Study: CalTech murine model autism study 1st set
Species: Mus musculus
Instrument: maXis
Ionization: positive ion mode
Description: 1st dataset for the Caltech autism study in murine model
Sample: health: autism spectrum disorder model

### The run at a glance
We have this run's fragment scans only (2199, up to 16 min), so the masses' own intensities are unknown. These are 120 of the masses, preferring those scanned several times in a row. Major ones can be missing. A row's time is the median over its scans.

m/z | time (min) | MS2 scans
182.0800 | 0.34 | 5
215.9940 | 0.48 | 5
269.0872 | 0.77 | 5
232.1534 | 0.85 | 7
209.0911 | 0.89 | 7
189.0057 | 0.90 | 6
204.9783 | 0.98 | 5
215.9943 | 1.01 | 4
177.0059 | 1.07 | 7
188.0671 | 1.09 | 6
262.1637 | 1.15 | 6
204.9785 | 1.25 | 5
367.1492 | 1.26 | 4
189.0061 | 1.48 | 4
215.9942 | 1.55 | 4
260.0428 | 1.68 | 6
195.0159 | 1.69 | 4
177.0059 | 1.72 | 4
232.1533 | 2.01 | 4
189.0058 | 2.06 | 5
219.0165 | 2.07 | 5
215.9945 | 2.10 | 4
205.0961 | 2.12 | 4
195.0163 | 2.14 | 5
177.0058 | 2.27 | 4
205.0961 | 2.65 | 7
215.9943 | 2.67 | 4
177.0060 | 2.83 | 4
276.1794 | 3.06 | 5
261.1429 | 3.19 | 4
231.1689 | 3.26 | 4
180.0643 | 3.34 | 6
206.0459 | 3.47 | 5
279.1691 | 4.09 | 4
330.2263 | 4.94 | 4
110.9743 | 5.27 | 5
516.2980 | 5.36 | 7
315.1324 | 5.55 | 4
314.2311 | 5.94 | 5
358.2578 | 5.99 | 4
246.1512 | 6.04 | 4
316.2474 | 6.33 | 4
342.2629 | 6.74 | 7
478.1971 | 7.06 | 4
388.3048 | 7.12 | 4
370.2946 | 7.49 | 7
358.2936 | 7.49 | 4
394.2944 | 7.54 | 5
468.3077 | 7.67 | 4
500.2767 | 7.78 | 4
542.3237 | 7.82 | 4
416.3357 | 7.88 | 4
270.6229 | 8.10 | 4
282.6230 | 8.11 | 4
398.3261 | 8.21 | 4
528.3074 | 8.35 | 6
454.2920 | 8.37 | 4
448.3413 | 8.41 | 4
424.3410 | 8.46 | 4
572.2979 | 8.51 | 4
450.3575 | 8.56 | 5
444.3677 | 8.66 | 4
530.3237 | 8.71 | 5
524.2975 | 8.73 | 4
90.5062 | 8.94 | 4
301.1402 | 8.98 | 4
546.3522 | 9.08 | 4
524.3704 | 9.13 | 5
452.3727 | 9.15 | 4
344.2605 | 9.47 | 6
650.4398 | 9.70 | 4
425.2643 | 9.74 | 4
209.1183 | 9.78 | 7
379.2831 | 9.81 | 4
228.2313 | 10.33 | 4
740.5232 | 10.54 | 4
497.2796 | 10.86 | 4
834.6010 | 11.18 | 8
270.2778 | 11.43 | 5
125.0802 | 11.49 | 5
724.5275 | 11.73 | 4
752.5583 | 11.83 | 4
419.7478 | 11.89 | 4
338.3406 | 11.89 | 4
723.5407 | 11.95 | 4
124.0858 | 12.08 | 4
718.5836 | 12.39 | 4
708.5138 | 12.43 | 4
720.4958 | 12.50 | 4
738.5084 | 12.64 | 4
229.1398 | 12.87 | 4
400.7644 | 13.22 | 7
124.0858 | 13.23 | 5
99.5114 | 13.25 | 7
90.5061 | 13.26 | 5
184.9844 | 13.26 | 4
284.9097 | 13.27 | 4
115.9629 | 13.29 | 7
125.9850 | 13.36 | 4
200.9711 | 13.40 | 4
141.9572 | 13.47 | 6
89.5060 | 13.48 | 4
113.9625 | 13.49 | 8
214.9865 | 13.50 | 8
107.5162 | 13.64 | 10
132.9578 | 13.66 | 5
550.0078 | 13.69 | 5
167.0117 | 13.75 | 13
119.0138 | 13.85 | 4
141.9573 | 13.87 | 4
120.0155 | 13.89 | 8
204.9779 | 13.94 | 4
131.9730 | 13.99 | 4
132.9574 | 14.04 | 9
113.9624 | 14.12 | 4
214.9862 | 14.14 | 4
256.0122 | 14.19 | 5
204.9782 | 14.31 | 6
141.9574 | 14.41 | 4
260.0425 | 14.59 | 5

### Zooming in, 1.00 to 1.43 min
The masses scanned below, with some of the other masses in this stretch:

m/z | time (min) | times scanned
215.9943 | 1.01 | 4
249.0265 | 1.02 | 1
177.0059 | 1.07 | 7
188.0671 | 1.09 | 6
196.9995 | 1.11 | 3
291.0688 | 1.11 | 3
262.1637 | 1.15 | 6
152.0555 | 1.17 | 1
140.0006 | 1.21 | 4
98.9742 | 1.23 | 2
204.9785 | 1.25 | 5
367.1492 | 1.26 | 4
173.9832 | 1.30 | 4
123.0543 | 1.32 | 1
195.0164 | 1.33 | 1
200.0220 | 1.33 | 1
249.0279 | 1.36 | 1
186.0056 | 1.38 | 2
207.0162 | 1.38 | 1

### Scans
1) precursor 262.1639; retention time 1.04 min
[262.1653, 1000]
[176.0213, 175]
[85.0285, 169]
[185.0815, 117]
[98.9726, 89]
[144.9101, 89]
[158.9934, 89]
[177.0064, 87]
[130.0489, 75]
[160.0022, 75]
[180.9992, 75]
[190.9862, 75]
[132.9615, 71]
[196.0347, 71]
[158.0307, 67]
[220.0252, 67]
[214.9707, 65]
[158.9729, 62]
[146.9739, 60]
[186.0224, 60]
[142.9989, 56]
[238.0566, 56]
No annotation.

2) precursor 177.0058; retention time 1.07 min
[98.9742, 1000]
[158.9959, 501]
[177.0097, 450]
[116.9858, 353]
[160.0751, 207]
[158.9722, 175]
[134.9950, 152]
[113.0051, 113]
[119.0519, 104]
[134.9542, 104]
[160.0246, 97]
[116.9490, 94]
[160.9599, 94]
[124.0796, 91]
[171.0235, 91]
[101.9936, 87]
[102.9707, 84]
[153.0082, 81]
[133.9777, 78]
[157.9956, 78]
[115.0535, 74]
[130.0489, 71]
Likely inorganic or metal-containing ion. Estimated probability 0.80.

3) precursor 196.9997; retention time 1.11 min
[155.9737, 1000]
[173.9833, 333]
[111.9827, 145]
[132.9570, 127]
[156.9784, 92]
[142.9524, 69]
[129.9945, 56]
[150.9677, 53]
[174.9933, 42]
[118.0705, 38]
Likely inorganic or metal-containing ion. Estimated probability 0.80.

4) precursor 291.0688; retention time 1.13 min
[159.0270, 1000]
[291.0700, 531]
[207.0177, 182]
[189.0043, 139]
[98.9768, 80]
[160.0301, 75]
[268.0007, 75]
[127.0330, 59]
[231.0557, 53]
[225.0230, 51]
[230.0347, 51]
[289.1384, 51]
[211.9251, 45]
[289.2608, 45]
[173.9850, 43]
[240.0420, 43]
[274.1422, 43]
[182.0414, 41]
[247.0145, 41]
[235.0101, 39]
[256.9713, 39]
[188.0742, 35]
[M+Na]+ of C10H12N4O5; best candidate, uncertain: Inosine, O=c1nc[nH]c2c1ncn2C1OC(CO)C(O)C1O. A better scan would help confirm this. Estimated probability 0.69.
Peak assignments:
m/z 291.0700 C10H12N4NaO5+ (precursor)
m/z 182.0414 C6H9NNaO4+
m/z 159.0270 C5H4N4NaO+
Possible structures for C10H12N4O5 [M+Na]+ (probability):
Inosine, O=c1nc[nH]c2c1ncn2C1OC(CO)C(O)C1O: 69%
Allopurinol riboside, OCC1OC(n2ncc3c(O)ncnc32)C(O)C1O: 4%
none of these: 27%

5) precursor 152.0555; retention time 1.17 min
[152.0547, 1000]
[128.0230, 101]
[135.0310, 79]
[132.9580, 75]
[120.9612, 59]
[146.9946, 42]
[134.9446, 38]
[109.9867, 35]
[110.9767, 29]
Tentative composition C5H6N5O+. A better scan would help confirm this.

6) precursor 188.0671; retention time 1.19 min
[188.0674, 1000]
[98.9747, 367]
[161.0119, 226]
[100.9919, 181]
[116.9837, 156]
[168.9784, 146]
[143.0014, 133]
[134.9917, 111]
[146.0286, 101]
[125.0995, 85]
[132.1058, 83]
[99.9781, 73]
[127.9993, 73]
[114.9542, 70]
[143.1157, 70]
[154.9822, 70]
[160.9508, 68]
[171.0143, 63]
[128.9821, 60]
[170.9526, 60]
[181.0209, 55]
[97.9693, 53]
Tentative composition C9H11NNaO2+. Another ion of the same compound would help confirm this. Some main peaks are unassigned, so the spectrum may be mixed.

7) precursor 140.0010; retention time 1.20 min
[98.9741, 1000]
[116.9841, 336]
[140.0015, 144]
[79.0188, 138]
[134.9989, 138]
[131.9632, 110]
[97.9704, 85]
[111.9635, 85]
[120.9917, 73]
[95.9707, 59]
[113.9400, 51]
Likely inorganic or metal-containing ion. Estimated probability 0.80.

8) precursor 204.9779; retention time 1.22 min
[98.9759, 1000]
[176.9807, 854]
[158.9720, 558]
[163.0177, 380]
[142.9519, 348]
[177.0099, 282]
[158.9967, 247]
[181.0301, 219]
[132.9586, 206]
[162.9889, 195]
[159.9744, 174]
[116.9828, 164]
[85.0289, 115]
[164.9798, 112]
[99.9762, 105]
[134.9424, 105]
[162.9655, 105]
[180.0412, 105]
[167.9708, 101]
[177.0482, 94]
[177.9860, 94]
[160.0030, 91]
Likely inorganic or metal-containing ion. A better scan would help confirm this. Estimated probability 0.69.

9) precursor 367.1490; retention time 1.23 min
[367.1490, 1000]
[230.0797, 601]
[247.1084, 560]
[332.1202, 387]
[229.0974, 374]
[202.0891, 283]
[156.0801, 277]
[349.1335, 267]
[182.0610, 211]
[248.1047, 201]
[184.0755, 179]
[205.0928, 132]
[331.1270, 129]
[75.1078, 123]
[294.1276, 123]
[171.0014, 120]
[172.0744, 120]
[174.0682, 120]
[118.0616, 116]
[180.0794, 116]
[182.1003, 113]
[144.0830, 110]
The ion is C17H23N2O7+. A better scan would help confirm this.

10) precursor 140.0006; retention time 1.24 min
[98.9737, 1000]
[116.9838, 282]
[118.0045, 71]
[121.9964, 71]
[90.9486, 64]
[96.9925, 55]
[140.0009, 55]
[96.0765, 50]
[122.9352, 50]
Likely inorganic or metal-containing ion. A better scan would help confirm this. Estimated probability 0.78.

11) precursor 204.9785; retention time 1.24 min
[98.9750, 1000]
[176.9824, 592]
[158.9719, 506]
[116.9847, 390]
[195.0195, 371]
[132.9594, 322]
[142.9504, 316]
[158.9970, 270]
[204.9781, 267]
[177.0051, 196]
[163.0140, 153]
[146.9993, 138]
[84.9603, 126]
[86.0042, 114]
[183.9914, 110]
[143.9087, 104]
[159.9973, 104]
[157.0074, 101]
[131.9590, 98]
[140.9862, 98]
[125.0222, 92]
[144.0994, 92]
Likely inorganic or metal-containing ion. A better scan would help confirm this. Estimated probability 0.77.

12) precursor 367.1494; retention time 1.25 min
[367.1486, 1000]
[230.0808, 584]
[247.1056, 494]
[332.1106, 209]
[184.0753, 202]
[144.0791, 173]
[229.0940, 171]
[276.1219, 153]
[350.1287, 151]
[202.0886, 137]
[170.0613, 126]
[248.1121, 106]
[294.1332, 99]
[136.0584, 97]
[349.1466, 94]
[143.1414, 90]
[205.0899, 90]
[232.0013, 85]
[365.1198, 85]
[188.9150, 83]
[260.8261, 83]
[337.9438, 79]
Mass differences fit H2O + NH3 to 332.1106. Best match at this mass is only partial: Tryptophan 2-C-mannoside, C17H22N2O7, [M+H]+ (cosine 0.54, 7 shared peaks).

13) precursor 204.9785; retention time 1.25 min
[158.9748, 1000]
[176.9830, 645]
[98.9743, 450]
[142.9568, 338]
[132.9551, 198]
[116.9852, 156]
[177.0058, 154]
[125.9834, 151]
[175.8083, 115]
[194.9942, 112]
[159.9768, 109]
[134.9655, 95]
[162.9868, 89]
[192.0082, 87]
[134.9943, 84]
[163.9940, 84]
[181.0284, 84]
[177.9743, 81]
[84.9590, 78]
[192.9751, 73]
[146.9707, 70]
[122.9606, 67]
Likely inorganic or metal-containing ion. Estimated probability 0.65.

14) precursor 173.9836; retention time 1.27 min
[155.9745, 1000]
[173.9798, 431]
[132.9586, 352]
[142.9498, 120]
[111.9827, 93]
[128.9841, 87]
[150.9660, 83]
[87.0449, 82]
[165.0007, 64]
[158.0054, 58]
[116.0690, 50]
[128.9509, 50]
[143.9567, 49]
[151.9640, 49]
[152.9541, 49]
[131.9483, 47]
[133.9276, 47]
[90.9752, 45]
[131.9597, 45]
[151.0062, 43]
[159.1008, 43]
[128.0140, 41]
Likely inorganic or metal-containing ion. Estimated probability 0.80.

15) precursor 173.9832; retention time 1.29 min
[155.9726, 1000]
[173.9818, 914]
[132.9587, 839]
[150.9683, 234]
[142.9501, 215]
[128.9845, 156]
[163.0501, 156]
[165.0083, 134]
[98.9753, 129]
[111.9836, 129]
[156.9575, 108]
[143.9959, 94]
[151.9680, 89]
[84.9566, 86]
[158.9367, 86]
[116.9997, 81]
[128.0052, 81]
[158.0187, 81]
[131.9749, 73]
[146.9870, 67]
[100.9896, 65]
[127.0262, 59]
Likely inorganic or metal-containing ion. Estimated probability 0.80.

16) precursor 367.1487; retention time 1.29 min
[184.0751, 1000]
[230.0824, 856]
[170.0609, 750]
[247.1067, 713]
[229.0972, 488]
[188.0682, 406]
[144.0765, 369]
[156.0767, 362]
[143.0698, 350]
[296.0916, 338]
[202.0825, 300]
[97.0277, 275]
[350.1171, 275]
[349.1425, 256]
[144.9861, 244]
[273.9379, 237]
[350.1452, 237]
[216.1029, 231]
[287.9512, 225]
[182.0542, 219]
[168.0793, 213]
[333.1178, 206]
The ion at 184.0751 would be the monomer if this is a proton-bound dimer.

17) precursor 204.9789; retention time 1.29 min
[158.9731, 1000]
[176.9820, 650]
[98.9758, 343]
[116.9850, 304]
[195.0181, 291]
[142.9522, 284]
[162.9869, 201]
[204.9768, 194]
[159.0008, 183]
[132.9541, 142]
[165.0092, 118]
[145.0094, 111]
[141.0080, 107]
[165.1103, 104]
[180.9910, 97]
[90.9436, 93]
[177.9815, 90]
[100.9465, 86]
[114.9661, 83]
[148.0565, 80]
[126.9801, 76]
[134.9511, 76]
Likely inorganic or metal-containing ion. Estimated probability 0.65.

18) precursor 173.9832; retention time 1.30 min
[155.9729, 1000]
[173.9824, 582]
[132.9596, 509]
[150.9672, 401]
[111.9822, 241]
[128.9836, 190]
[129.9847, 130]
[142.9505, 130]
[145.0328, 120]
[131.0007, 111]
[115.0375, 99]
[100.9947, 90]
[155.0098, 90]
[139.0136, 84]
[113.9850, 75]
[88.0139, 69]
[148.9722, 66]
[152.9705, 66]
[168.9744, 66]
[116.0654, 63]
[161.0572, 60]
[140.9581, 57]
Likely inorganic or metal-containing ion. Estimated probability 0.80.

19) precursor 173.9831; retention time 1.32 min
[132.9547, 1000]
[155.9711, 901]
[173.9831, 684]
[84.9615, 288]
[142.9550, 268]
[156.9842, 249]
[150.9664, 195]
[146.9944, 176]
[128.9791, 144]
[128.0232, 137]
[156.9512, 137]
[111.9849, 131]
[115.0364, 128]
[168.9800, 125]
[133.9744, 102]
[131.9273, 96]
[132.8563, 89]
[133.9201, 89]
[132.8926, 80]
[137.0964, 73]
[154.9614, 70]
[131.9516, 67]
Likely inorganic or metal-containing ion. Estimated probability 0.65.

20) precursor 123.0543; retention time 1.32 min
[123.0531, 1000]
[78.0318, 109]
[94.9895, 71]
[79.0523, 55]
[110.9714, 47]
Tentative composition C6H7N2O+. A better scan would help confirm this.

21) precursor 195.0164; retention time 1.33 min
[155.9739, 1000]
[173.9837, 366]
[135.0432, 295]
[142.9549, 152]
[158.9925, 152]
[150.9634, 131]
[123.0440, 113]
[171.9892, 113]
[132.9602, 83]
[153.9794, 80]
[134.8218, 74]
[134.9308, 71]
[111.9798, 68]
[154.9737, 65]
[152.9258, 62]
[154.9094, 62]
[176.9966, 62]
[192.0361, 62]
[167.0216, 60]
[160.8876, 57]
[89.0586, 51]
Likely inorganic or metal-containing ion. Estimated probability 0.80.

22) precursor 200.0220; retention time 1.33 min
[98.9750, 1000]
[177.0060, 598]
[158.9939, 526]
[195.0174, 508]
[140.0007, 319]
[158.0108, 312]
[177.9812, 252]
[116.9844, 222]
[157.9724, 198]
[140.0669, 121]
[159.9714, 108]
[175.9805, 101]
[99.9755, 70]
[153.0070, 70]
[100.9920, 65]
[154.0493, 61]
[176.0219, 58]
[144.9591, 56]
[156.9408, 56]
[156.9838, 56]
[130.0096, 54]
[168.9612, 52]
Probably not a sample metabolite as such: calcium adduct ion, CaC6H10NO4+. Estimated probability 0.97.

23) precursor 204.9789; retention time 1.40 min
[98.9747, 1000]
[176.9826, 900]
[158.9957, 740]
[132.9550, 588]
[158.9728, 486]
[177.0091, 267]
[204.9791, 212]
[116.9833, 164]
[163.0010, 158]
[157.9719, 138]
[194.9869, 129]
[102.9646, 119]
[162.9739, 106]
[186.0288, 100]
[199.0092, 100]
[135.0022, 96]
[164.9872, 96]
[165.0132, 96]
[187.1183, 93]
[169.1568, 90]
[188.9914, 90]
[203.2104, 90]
Mass differences fit CO to 176.9826, CH2O2 to 158.9728.

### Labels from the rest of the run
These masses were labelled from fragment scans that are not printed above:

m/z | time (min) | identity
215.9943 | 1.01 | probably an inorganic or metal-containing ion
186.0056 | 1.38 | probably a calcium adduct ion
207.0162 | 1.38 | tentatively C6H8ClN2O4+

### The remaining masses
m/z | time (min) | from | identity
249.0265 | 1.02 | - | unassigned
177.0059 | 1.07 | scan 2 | probably an inorganic or metal-containing ion
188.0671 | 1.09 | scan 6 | tentatively C9H11NNaO2+ (the spectrum may be mixed)
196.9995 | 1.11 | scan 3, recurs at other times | probably an inorganic or metal-containing ion (perhaps background, or a peak's tail)
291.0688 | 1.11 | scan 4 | tentatively Inosine, C10H12N4O5 [M+Na]+
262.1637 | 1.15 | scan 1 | unassigned
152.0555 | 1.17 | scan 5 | tentatively C5H6N5O+
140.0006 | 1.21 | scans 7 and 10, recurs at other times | probably an inorganic or metal-containing ion (perhaps background, or a peak's tail)
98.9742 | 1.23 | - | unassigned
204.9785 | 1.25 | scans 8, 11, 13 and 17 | probably an inorganic or metal-containing ion
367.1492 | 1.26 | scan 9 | probably C17H23N2O7+
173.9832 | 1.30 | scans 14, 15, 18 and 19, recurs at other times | probably an inorganic or metal-containing ion (perhaps background, or a peak's tail)
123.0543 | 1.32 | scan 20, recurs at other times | tentatively C6H7N2O+ (perhaps background, or a peak's tail)
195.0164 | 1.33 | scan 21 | probably an inorganic or metal-containing ion
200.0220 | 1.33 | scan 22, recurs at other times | probably a calcium adduct ion (perhaps background, or a peak's tail)
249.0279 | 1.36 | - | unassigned